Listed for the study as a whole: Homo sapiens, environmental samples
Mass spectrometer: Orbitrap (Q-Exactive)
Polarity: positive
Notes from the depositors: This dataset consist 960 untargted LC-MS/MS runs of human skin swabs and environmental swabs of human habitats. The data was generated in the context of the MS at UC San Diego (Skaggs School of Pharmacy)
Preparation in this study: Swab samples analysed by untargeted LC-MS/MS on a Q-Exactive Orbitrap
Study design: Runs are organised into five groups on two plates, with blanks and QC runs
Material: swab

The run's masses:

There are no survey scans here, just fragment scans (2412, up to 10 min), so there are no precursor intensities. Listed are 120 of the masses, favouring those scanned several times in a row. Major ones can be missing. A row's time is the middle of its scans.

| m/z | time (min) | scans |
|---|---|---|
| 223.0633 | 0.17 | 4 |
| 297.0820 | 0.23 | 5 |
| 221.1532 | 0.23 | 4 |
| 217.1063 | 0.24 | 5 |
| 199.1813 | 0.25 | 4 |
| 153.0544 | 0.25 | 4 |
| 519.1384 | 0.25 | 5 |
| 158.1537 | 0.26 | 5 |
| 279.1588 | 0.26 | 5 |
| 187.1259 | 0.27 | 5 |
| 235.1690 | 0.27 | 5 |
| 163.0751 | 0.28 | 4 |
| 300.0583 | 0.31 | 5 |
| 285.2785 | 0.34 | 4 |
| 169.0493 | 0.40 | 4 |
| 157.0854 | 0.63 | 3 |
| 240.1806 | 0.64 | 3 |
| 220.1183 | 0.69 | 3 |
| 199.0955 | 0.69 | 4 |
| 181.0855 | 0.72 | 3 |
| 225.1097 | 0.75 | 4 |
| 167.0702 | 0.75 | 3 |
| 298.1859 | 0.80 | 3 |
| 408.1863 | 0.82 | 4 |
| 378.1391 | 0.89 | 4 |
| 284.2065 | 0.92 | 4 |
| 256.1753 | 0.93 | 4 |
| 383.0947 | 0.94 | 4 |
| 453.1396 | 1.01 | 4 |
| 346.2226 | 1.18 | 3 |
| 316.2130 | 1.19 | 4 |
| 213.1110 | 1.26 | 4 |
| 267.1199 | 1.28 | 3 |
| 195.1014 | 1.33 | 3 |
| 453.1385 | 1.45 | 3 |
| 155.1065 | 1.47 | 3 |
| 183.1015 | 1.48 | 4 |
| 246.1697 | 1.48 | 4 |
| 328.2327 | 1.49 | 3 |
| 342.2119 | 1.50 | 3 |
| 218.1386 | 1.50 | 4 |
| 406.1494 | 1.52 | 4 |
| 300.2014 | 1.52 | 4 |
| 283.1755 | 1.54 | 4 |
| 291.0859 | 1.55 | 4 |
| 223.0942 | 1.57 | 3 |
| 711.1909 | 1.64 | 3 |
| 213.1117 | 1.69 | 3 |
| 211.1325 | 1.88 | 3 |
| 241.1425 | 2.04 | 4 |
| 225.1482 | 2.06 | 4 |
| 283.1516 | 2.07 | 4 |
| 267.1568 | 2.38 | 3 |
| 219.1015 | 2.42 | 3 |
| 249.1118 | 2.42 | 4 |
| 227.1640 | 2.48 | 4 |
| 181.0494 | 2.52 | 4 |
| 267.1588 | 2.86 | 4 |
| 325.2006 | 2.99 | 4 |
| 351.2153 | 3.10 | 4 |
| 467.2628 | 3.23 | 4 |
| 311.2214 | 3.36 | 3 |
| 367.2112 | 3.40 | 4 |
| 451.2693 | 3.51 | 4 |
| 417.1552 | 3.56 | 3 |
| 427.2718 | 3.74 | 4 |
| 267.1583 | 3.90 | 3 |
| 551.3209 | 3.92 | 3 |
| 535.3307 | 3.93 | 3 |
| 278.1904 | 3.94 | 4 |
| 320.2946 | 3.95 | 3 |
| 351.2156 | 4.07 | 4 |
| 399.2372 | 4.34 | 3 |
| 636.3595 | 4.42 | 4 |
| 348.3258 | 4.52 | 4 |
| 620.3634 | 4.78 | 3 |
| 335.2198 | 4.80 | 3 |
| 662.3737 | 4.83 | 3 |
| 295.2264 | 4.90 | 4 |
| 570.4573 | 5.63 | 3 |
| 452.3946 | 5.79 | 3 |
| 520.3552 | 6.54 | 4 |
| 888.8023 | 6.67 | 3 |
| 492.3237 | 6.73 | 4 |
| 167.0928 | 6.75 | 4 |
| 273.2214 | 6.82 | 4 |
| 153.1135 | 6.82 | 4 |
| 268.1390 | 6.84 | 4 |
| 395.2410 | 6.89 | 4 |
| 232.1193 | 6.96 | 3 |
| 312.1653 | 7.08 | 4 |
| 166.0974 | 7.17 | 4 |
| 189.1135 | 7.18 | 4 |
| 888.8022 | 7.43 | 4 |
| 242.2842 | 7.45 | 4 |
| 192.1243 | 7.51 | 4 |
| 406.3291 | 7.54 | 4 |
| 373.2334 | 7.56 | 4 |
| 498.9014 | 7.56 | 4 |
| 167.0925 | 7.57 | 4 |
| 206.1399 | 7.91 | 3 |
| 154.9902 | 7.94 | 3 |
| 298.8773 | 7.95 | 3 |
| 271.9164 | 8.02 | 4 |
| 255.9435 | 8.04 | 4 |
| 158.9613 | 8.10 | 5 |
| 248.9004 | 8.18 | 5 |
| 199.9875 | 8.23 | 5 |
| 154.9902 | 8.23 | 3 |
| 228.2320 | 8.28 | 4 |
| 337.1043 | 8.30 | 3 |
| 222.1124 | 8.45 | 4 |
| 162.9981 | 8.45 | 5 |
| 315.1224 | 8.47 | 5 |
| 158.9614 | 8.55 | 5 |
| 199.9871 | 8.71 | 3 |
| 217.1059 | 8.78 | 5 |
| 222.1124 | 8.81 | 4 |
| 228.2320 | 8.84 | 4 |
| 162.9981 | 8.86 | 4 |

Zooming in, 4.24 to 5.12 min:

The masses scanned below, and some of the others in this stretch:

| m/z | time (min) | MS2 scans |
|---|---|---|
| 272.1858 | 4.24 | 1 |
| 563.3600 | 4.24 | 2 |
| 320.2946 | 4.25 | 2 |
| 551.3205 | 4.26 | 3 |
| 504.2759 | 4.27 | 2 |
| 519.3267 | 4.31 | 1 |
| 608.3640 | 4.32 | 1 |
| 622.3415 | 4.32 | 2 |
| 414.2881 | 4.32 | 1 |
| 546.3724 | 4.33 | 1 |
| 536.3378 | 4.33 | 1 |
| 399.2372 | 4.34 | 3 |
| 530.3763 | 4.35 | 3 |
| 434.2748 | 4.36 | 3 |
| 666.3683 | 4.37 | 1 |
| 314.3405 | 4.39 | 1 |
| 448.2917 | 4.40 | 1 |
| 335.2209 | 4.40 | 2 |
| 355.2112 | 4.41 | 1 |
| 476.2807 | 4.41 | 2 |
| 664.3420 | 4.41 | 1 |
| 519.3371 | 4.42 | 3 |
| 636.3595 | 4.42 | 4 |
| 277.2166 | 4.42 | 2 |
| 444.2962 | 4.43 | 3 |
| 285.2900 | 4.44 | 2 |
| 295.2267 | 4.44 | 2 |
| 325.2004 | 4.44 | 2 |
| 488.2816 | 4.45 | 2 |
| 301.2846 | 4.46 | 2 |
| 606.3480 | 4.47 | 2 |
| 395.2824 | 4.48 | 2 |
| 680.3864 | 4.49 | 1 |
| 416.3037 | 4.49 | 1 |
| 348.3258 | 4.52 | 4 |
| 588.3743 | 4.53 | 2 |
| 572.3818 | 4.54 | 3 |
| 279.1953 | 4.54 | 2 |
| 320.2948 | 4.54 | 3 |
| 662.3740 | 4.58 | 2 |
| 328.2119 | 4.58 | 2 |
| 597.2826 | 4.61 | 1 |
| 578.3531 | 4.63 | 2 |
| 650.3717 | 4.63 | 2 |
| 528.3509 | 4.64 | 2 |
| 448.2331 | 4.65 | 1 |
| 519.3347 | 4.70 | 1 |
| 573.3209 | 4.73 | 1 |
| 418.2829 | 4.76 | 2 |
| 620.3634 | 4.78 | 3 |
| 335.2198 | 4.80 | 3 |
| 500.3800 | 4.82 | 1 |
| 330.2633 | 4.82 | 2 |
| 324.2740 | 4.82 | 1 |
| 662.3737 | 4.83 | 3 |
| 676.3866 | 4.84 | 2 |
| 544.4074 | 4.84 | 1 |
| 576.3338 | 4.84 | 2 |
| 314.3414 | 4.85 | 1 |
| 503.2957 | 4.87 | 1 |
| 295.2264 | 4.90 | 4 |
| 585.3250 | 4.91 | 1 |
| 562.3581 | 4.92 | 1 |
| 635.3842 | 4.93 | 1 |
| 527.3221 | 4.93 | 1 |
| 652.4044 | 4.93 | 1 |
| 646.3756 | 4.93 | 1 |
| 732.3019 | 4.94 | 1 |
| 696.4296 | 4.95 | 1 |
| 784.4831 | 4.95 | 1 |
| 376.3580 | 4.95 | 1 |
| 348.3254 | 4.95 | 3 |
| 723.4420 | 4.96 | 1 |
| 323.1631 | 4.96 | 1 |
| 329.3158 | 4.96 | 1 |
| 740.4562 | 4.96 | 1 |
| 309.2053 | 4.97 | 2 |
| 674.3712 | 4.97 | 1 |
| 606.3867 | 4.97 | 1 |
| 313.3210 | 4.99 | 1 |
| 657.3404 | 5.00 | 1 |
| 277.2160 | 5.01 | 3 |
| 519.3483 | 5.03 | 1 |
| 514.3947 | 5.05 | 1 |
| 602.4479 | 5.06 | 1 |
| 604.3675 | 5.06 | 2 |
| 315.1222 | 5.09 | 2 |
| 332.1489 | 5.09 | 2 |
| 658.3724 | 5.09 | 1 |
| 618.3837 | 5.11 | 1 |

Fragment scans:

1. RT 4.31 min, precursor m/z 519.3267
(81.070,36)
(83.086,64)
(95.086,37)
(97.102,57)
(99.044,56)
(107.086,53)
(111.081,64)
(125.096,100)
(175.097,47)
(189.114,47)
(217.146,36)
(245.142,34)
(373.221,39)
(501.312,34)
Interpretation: Fragments with one fitting formula: 111.081 C7H11O+, 107.086 C8H11+, 99.044 C5H7O2+, 97.102 C7H13+, 95.086 C7H11+, 83.086 C6H11+, 81.070 C6H9+. Tentative formulas, best first: C25H47N2O9+, score 0.35.

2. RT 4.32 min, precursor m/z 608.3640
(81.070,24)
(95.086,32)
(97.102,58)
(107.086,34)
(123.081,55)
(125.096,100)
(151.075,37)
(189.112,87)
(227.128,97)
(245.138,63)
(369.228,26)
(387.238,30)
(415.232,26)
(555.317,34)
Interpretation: Tentative composition C29H54NO12+.
Peak formulas, by exact mass:
81.070: C6H9+
95.086: C7H11+
97.102: C7H13+
107.086: C8H11+
151.075: C9H11O2+
189.112: C9H17O4+
227.128: C12H19O4+
245.138: C12H21O5+
369.228: C20H33O6+
387.238: C20H35O7+
415.232: C21H35O8+ (loss of C8H19NO4)
555.317: C29H47O10+ (loss of 2 H2O + NH3)

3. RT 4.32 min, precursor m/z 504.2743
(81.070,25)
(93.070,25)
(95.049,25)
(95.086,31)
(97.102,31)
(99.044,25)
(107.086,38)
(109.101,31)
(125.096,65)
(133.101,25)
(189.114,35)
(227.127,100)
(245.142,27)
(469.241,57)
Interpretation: Fragments with one fitting formula: 133.101 C10H13+, 109.101 C8H13+, 107.086 C8H11+, 99.044 C5H7O2+, 97.102 C7H13+, 95.086 C7H11+, 95.049 C6H7O+, 93.070 C7H9+, 81.070 C6H9+.

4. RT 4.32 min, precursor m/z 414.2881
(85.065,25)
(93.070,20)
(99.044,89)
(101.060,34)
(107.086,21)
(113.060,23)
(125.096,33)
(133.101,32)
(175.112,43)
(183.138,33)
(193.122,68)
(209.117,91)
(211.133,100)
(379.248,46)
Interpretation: Fragments with one fitting formula: 133.101 C10H13+, 113.060 C6H9O2+, 107.086 C8H11+, 101.060 C5H9O2+, 99.044 C5H7O2+, 93.070 C7H9+, 85.065 C5H9O+.

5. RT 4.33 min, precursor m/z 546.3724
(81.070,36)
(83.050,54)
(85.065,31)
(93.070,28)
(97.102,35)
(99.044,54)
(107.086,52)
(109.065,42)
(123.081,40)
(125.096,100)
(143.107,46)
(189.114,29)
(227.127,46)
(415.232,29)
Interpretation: Fragments with one fitting formula: 143.107 C8H15O2+, 109.065 C7H9O+, 107.086 C8H11+, 99.044 C5H7O2+, 97.102 C7H13+, 93.070 C7H9+, 85.065 C5H9O+, 83.050 C5H7O+, 81.070 C6H9+.

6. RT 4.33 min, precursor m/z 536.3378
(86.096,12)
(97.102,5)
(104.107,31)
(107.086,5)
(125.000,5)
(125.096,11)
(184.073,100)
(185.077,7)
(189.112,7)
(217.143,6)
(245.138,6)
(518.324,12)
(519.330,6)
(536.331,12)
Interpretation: Tentatively the lipid LPC 18:2;O (C26H50NO8P, [M+H]+). Confidence 0.80.
Peak formulas, by exact mass:
86.096: C5H12N+
97.102: C7H13+
104.107: C5H14NO+
107.086: C8H11+
125.000: C2H6O4P+
184.073: C5H15NO4P+
189.112: C9H17O4+
217.143: C11H21O4+
245.138: C12H21O5+
518.324: C26H49NO7P+ (loss of H2O)
536.331: precursor

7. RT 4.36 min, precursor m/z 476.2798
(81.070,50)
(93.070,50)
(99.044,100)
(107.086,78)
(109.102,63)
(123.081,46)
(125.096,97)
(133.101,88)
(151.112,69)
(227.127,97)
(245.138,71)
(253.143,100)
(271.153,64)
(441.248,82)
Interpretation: Fragments with one fitting formula: 151.112 C10H15O+, 133.101 C10H13+, 109.102 C8H13+, 107.086 C8H11+, 99.044 C5H7O2+, 93.070 C7H9+, 81.070 C6H9+.

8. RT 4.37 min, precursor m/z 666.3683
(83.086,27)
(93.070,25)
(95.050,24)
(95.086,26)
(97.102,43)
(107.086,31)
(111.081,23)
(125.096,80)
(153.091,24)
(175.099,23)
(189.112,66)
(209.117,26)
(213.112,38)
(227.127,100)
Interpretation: Tentative composition C31H56NO14+. Confidence 0.79.
Peak formulas, by exact mass:
83.086: C6H11+
93.070: C7H9+
95.050: C6H7O+
95.086: C7H11+
97.102: C7H13+
107.086: C8H11+
111.081: C7H11O+
153.091: C9H13O2+
175.099: C11H13NO+•
189.112: C9H17O4+
209.117: C12H17O3+
213.112: C11H17O4+
227.127: C12H19O4+

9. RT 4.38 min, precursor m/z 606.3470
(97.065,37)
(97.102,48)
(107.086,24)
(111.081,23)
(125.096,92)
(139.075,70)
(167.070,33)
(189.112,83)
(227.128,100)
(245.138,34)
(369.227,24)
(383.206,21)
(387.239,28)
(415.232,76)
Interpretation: Tentative composition C29H52NO12+.
Peak formulas, by exact mass:
97.065: C6H9O+
97.102: C7H13+
107.086: C8H11+
111.081: C7H11O+
139.075: C8H11O2+
167.070: C9H11O3+
189.112: C9H17O4+
227.128: C12H19O4+
245.138: C12H21O5+
369.227: C20H33O6+
383.206: C20H31O7+
387.239: C20H35O7+
415.232: C21H35O8+ (loss of C8H17NO4)

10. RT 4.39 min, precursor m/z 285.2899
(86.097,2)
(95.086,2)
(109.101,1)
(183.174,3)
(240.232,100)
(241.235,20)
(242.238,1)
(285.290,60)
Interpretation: [M+H]+ of C17H36N2O; probably N-[3-(Dimethylamino)propyl]dodecanamide, CCCCCCCCCCCC(=O)NCCCN(C)C or a near isomer. Confidence 0.90.
Peak formulas, by exact mass:
240.232: C15H30NO+ (loss of C2H7N)
285.290: precursor

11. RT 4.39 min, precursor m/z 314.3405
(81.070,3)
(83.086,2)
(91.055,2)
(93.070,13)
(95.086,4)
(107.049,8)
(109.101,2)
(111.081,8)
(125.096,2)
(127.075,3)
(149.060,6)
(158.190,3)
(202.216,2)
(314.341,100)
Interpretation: Ion formula C20H44NO+; adduct and structure open. This scan alone may not settle the call.

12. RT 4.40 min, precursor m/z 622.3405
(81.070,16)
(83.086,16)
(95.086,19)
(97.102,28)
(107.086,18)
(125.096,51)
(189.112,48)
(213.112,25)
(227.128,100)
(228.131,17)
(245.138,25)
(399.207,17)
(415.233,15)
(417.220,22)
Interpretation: Fragments with one fitting formula: 107.086 C8H11+, 97.102 C7H13+, 95.086 C7H11+, 83.086 C6H11+, 81.070 C6H9+.

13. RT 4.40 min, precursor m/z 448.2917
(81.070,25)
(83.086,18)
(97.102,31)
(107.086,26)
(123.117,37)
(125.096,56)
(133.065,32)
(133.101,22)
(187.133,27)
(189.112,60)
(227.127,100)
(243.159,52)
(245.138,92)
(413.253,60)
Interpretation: Tentative composition C22H42NO8+.
Peak formulas, by exact mass:
81.070: C6H9+
83.086: C6H11+
97.102: C7H13+
107.086: C8H11+
123.117: C9H15+
133.065: C9H9O+
133.101: C10H13+
187.133: C10H19O3+
189.112: C9H17O4+
227.127: C12H19O4+
243.159: C13H23O4+
245.138: C12H21O5+
413.253: C22H37O7+ (loss of H2O + NH3)

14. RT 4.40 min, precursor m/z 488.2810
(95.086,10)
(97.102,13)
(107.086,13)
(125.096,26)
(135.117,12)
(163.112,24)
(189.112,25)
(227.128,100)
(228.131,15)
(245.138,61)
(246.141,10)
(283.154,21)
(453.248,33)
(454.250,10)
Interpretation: Fragments with one fitting formula: 163.112 C11H15O+, 135.117 C10H15+, 107.086 C8H11+, 97.102 C7H13+, 95.086 C7H11+.

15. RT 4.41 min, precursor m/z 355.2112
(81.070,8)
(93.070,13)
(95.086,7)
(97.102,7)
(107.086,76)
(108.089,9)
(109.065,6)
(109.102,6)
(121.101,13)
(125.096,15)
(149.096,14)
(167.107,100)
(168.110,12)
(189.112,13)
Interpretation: C19H31O6+; most likely C19H30O6 as [M+H]+. No structure assigned. Confidence 0.87.
Peak formulas, by exact mass:
81.070: C6H9+
93.070: C7H9+
95.086: C7H11+
97.102: C7H13+
107.086: C8H11+
109.065: C7H9O+
109.102: C8H13+
121.101: C9H13+
149.096: C10H13O+
167.107: C10H15O2+ (loss of C9H16O4)
189.112: C9H17O4+ (loss of C10H14O2)

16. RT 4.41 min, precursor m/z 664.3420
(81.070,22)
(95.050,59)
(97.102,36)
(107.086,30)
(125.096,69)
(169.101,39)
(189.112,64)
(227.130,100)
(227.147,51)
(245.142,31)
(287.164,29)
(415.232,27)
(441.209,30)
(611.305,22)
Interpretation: Fragments with one fitting formula: 169.101 C13H13+, 107.086 C8H11+, 97.102 C7H13+, 95.050 C6H7O+, 81.070 C6H9+.

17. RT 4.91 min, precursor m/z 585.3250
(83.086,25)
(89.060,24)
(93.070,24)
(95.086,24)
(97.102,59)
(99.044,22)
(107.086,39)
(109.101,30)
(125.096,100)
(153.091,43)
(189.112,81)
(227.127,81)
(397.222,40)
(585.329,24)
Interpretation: Tentative composition C30H49O11+.
Peak formulas, by exact mass:
83.086: C6H11+
89.060: C4H9O2+
93.070: C7H9+
95.086: C7H11+
97.102: C7H13+
99.044: C5H7O2+
107.086: C8H11+
109.101: C8H13+
153.091: C9H13O2+
189.112: C9H17O4+
227.127: C12H19O4+
397.222: C21H33O7+ (loss of C9H16O4)
585.329: precursor

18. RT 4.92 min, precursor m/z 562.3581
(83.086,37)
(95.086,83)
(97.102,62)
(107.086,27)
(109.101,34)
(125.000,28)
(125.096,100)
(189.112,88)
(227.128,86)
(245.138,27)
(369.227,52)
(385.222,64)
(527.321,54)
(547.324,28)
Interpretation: Tentative composition C28H52NO10+.
Peak formulas, by exact mass:
83.086: C6H11+
95.086: C7H11+
97.102: C7H13+
107.086: C8H11+
109.101: C8H13+
189.112: C9H17O4+
227.128: C12H19O4+
245.138: C12H21O5+
369.227: C20H33O6+ (loss of C8H19NO4)
385.222: C20H33O7+ (loss of C8H19NO3)
527.321: C28H47O9+ (loss of H2O + NH3)

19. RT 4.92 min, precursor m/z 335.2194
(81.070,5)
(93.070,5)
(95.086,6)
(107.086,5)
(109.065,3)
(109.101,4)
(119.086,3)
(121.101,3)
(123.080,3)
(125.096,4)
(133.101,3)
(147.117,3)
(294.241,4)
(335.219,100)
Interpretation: C18H32NaO4+; most likely C18H32O4 as [M+Na]+. No structure assigned. This scan alone may not settle the call. Confidence 0.74.
Peak formulas, by exact mass:
81.070: C6H9+
93.070: C7H9+
95.086: C7H11+
107.086: C8H11+
109.065: C7H9O+
109.101: C8H13+
119.086: C9H11+
121.101: C9H13+
133.101: C10H13+
147.117: C11H15+
335.219: precursor

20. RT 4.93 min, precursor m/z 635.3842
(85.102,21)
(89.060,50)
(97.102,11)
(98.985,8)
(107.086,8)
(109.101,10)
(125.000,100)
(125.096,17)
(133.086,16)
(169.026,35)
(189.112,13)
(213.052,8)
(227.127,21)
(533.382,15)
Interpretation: Fragments with one fitting formula: 133.086 C6H13O3+, 109.101 C8H13+, 107.086 C8H11+, 97.102 C7H13+, 89.060 C4H9O2+, 85.102 C6H13+. Tentative formulas, best first: C32H61O8P2+, score 0.09.

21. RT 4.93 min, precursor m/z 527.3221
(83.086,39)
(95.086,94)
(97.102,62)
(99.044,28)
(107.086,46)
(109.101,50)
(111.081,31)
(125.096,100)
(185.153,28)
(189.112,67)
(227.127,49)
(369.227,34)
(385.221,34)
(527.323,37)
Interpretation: Tentative formulas, best first: C28H47O9+, score 0.59. Assuming C28H47O9+: assigned ions: 385.221 C20H33O7+, 369.227 C20H33O6+, 227.127 C12H19O4+, 189.112 C9H17O4+, 185.153 C11H21O2+, 111.081 C7H11O+, 109.101 C8H13+, 107.086 C8H11+, 99.044 C5H7O2+, 97.102 C7H13+, 95.086 C7H11+, 83.086 C6H11+.

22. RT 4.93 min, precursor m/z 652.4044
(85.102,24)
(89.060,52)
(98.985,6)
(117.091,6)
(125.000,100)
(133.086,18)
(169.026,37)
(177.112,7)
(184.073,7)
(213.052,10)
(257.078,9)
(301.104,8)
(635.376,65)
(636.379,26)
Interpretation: Tentative composition C35H58NO10+. This spectrum alone may not be enough to confirm it.

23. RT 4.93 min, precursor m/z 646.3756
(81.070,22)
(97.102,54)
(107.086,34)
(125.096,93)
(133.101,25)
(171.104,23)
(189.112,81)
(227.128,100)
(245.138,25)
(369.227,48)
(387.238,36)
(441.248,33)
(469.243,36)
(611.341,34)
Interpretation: Precursor loses H2O + NH3 to 611.341. Fragments with one fitting formula: 133.101 C10H13+, 107.086 C8H11+, 97.102 C7H13+, 81.070 C6H9+. Tentative formulas, best first: C36H56NO7S+, score 0.41.

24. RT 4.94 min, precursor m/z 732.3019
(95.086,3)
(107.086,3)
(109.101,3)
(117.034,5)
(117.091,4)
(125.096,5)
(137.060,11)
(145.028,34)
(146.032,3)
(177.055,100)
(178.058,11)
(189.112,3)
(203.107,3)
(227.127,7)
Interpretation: [M+NH4]+ of C40H42O12; best candidate, uncertain: COc1cc(C=CC(=O)OCC(Cc2ccc(O)c(OC)c2)C(COC(=O)C=Cc2ccc(O)c(OC)c2)Cc2ccc(O)c(OC)c2)ccc1O. Confidence 0.61.
Peak formulas, by exact mass:
117.034: C8H5O+
137.060: C8H9O2+
145.028: C9H5O2+
177.055: C10H9O3+
227.127: C12H19O4+
Candidates for C40H42O12 [M+NH4]+, with the chance of each:
COc1cc(C=CC(=O)OCC(Cc2ccc(O)c(OC)c2)C(COC(=O)C=Cc2ccc(O)c(OC)c2)Cc2ccc(O)c(OC)c2)ccc1O (0.61)
COc1ccc(C=CC(=O)OCC(Cc2ccc(O)c(OC)c2)C(COC(=O)C=Cc2ccc(O)c(OC)c2)Cc2ccc(O)c(OC)c2)cc1O (0.07)
something else (0.32)

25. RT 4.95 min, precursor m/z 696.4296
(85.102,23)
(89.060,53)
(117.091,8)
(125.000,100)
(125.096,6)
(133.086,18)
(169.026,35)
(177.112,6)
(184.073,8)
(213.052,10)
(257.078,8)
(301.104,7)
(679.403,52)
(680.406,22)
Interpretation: Precursor loses NH3 to 679.403. Fragments with one fitting formula: 133.086 C6H13O3+, 117.091 C6H13O2+, 89.060 C4H9O2+, 85.102 C6H13+. Tentative formulas, best first: C35H63NNaO11+, score 0.48.

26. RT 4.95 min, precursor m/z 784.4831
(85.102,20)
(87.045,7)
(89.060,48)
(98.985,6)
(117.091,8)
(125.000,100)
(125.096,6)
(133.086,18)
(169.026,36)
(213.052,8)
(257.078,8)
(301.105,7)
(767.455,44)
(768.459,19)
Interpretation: Fragments with one fitting formula: 133.086 C6H13O3+, 117.091 C6H13O2+, 89.060 C4H9O2+, 87.045 C4H7O2+, 85.102 C6H13+.

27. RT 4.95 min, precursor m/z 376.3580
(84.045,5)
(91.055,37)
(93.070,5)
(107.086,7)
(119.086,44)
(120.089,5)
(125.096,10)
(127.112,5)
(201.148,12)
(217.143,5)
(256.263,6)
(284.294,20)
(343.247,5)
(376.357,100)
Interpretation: Tentative composition C25H46NO+. Confidence 0.78.
Peak formulas, by exact mass:
84.045: C4H6NO+
91.055: C7H7+
93.070: C7H9+
107.086: C8H11+
119.086: C9H11+
127.112: C8H15O+
256.263: C16H34NO+ (loss of C9H12)
284.294: C18H38NO+ (loss of C7H8)
376.357: precursor

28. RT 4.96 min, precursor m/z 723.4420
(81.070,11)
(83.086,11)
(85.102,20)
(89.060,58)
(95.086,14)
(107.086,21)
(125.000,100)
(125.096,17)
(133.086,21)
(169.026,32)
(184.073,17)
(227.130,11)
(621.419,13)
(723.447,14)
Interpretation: Fragments with one fitting formula: 133.086 C6H13O3+, 107.086 C8H11+, 95.086 C7H11+, 89.060 C4H9O2+, 85.102 C6H13+, 83.086 C6H11+, 81.070 C6H9+.

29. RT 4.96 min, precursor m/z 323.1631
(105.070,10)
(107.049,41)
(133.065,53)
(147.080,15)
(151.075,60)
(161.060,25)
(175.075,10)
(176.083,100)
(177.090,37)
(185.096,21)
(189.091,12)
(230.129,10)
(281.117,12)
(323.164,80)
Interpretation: Precursor loses C3H6 to 281.117. Tentative formulas, best first: C21H23O3+, score 0.76; C16H24ClN4O+, score 0.09. Assuming C21H23O3+: fragments: 281.117 C18H17O3+, 189.091 C12H13O2+, 185.096 C13H13O+, 177.090 C11H13O2+, 175.075 C11H11O2+, 161.060 C10H9O2+, 151.075 C9H11O2+, 147.080 C10H11O+, 133.065 C9H9O+, 107.049 C7H7O+, 105.070 C8H9+.

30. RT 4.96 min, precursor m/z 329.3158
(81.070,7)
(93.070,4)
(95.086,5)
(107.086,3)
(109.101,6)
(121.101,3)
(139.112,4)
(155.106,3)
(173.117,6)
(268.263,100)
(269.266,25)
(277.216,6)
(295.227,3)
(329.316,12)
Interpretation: [M+H]+ of C19H40N2O2; a weak lead is N,N-dimethyl-3-(tetradecanoylamino)propan-1-amine oxide, CCCCCCCCCCCCCC(=O)NCCC[N+](C)(C)[O-] or something close to it. Confidence 0.69.
Peak formulas, by exact mass:
81.070: C6H9+
93.070: C7H9+
95.086: C7H11+
109.101: C8H13+
268.263: C17H34NO+ (loss of C2H7NO)
329.316: precursor

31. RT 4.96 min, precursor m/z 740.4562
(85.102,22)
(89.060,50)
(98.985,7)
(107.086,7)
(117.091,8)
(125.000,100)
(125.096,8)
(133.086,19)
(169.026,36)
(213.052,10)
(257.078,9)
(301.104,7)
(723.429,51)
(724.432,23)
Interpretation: Precursor loses NH3 to 723.429. Fragments with one fitting formula: 133.086 C6H13O3+, 117.091 C6H13O2+, 107.086 C8H11+, 89.060 C4H9O2+, 85.102 C6H13+. Tentative formulas, best first: C37H67NNaO12+, score 0.23.

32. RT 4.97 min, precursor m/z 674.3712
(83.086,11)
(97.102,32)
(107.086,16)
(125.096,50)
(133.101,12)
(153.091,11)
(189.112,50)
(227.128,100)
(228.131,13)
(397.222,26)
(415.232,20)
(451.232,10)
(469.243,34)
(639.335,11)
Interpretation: Precursor loses H2O + NH3 to 639.335. Fragments with one fitting formula: 133.101 C10H13+, 107.086 C8H11+, 97.102 C7H13+, 83.086 C6H11+.

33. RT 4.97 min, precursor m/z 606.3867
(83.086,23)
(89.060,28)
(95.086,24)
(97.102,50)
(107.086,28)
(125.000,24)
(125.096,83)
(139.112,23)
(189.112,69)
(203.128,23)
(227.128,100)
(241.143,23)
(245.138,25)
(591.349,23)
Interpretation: Tentative composition C30H56NO11+. This scan alone may not settle the call. Confidence 0.61.
Peak formulas, by exact mass:
83.086: C6H11+
89.060: C4H9O2+
95.086: C7H11+
97.102: C7H13+
107.086: C8H11+
139.112: C9H15O+
189.112: C9H17O4+
203.128: C10H19O4+
227.128: C12H19O4+
241.143: C13H21O4+
245.138: C12H21O5+

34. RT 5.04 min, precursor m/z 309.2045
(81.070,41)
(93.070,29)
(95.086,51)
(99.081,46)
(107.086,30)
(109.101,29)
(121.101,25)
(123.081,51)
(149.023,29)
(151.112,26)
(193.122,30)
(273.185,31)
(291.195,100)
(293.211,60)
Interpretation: Tentatively the lipid FA 18:4;O2 (C18H28O4, [M+H]+). Confidence 0.56.
Peak formulas, by exact mass:
81.070: C6H9+
93.070: C7H9+
95.086: C7H11+
99.081: C6H11O+
107.086: C8H11+
109.101: C8H13+
121.101: C9H13+ (loss of C9H16O4)
149.023: C8H5O3+
151.112: C10H15O+ (loss of C8H14O3)
193.122: C12H17O2+ (loss of C6H12O2)
273.185: C18H25O2+ (loss of 2 H2O)
291.195: C18H27O3+ (loss of H2O)

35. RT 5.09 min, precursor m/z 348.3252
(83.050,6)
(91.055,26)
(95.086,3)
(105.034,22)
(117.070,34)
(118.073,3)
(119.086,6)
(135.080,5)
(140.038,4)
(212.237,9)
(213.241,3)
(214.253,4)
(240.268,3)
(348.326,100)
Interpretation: Ion formula C23H42NO+; adduct and structure open. This scan alone may not settle the call. Confidence 0.97.
Peak formulas, by exact mass:
83.050: C5H7O+
91.055: C7H7+
95.086: C7H11+
105.034: C7H5O+
117.070: C9H9+
119.086: C9H11+
212.237: C14H30N+ (loss of C9H12O)
214.253: C14H32N+ (loss of C9H10O)
240.268: C16H34N+ (loss of C7H8O)
348.326: precursor
Candidates for C23H42NO [M]+, with the chance of each:
CCCCCCCCCCCC[N+](C)(C)C(C)C(O)c1ccccc1 (0.21)
something else (0.79)

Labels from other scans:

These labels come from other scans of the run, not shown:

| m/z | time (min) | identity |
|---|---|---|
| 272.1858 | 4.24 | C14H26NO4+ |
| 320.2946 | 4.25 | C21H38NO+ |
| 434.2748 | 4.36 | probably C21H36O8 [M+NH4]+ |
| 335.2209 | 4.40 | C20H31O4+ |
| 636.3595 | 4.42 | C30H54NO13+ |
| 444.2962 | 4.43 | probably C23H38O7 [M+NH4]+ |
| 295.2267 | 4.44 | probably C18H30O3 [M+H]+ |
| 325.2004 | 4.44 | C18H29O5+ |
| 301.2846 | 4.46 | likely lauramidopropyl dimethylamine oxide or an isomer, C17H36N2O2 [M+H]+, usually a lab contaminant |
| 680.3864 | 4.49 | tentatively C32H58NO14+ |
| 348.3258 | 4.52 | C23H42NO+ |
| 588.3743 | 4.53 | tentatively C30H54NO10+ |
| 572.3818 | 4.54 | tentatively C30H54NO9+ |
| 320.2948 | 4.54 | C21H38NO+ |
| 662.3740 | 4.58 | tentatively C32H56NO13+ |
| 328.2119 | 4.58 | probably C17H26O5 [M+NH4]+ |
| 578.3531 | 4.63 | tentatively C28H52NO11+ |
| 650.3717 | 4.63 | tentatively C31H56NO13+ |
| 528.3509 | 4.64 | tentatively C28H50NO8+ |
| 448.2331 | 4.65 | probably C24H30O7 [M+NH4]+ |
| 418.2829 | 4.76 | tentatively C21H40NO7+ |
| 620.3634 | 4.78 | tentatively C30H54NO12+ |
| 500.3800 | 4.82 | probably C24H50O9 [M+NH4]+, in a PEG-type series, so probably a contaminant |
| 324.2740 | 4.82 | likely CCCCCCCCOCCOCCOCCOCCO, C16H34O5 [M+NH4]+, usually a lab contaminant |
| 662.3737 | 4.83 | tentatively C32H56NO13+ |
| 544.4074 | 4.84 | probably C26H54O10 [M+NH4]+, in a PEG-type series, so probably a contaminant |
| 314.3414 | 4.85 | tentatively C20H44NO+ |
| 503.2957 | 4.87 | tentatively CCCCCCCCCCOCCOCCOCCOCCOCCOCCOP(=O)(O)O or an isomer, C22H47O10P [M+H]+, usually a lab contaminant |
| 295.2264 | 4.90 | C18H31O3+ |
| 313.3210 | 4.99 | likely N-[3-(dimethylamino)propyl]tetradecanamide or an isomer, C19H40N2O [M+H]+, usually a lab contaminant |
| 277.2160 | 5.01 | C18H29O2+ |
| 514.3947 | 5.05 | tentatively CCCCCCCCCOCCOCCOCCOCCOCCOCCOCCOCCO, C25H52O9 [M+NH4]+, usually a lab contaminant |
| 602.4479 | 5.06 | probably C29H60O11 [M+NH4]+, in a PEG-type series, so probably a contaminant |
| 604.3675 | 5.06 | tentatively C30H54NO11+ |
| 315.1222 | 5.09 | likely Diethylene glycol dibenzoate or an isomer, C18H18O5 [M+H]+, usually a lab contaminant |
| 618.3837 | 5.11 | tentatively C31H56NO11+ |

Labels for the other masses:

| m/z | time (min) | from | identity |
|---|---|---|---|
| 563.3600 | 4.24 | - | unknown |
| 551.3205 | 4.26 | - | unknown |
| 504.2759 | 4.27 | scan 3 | unknown |
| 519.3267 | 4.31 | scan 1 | unknown |
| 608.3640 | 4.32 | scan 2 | tentatively C29H54NO12+ |
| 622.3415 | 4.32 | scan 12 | unknown |
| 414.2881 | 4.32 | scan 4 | unknown |
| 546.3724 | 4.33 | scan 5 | unknown |
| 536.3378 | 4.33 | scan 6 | tentatively LPC 18:2;O, C26H50NO8P [M+H]+ |
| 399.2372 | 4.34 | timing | probably [M+H-H2O]+ of the molecule that gives 434.2748 (C21H36O8) |
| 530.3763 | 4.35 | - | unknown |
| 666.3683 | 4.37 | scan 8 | tentatively C31H56NO14+ |
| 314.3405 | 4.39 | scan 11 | probably C20H44NO+ |
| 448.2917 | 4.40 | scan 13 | tentatively C22H42NO8+ |
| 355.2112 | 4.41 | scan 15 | probably C19H30O6 [M+H]+ |
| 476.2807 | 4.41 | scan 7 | unknown |
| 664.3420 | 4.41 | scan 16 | unknown |
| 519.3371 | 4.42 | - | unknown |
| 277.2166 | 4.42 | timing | probably [M+H-H2O]+ of the molecule that gives 295.2267 (C18H30O3) |
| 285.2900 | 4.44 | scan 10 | likely N-[3-(Dimethylamino)propyl]dodecanamide or an isomer, C17H36N2O [M+H]+, usually a lab contaminant |
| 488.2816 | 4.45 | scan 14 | unknown |
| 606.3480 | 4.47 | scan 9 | tentatively C29H52NO12+ |
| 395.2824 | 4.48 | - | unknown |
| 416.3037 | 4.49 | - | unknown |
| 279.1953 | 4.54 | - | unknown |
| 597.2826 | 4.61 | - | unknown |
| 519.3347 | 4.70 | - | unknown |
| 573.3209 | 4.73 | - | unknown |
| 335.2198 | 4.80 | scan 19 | probably C18H32O4 [M+Na]+ |
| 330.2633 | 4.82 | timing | probably [M+NH4]+ of the molecule that gives 335.2198 (C18H32O4) |
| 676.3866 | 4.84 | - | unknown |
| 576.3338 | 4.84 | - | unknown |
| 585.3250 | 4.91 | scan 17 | tentatively C30H49O11+ |
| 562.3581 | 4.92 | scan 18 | tentatively C28H52NO10+ |
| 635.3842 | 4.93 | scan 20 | unknown |
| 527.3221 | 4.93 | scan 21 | unknown |
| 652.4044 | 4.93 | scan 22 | tentatively C35H58NO10+, in a PEG-type series, so probably a contaminant |
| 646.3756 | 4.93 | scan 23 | unknown |
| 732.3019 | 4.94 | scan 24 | tentatively COc1cc(C=CC(=O)OCC(Cc2ccc(O)c(OC)c2)C(COC(=O)C=Cc2ccc(O)c(OC)c2)Cc2ccc(O)c(OC)c2)ccc1O, C40H42O12 [M+NH4]+ |
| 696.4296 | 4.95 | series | likely a PEG-type polymer or detergent, one of a series with steps of C2H4O |
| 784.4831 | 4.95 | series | likely a PEG-type polymer or detergent, one of a series with steps of C2H4O |
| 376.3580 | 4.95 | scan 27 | tentatively C25H46NO+ |
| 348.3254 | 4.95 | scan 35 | probably C23H42NO+ |
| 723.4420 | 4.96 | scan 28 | unknown |
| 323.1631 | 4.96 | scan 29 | unknown |
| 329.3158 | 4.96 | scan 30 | tentatively N,N-dimethyl-3-(tetradecanoylamino)propan-1-amine oxide or an isomer, C19H40N2O2 [M+H]+, usually a lab contaminant |
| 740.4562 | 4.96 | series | likely a PEG-type polymer or detergent, one of a series with steps of C2H4O |
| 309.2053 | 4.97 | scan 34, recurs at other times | tentatively FA 18:4;O2, C18H28O4 [M+H]+ (perhaps background, or a peak's tail) |
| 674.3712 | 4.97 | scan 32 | unknown |
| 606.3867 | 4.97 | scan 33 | tentatively C30H56NO11+ |
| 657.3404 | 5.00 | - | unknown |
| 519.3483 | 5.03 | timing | probably [M+Na]+ of the molecule that gives 514.3947 (tentatively CCCCCCCCCOCCOCCOCCOCCOCCOCCOCCOCCO), usually a lab contaminant |
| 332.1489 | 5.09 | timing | probably [M+NH4]+ of the molecule that gives 315.1222 (likely Diethylene glycol dibenzoate or an isomer), usually a lab contaminant |
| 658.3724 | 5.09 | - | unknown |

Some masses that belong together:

- At 4.36 min, 2 masses probably come from one molecule, C21H36O8: 434.2748 [M+NH4]+ and 399.2372 [M+H-H2O]+.
- At 4.44 min, 2 masses probably come from one molecule, C18H30O3: 295.2267 [M+H]+ and 277.2166 [M+H-H2O]+.
- At 4.80 min, 2 masses probably come from one molecule, C18H32O4: 335.2198 [M+Na]+ and 330.2633 [M+NH4]+.
- At 5.05 min, 2 masses probably come from one molecule, tentatively CCCCCCCCCOCCOCCOCCOCCOCCOCCOCCOCCO (C25H52O9), usually a lab contaminant: 514.3947 [M+NH4]+ and 519.3483 [M+Na]+.
- At 5.09 min, 2 masses probably come from one molecule, likely Diethylene glycol dibenzoate or an isomer (C18H18O5), usually a lab contaminant: 315.1222 [M+H]+ and 332.1489 [M+NH4]+.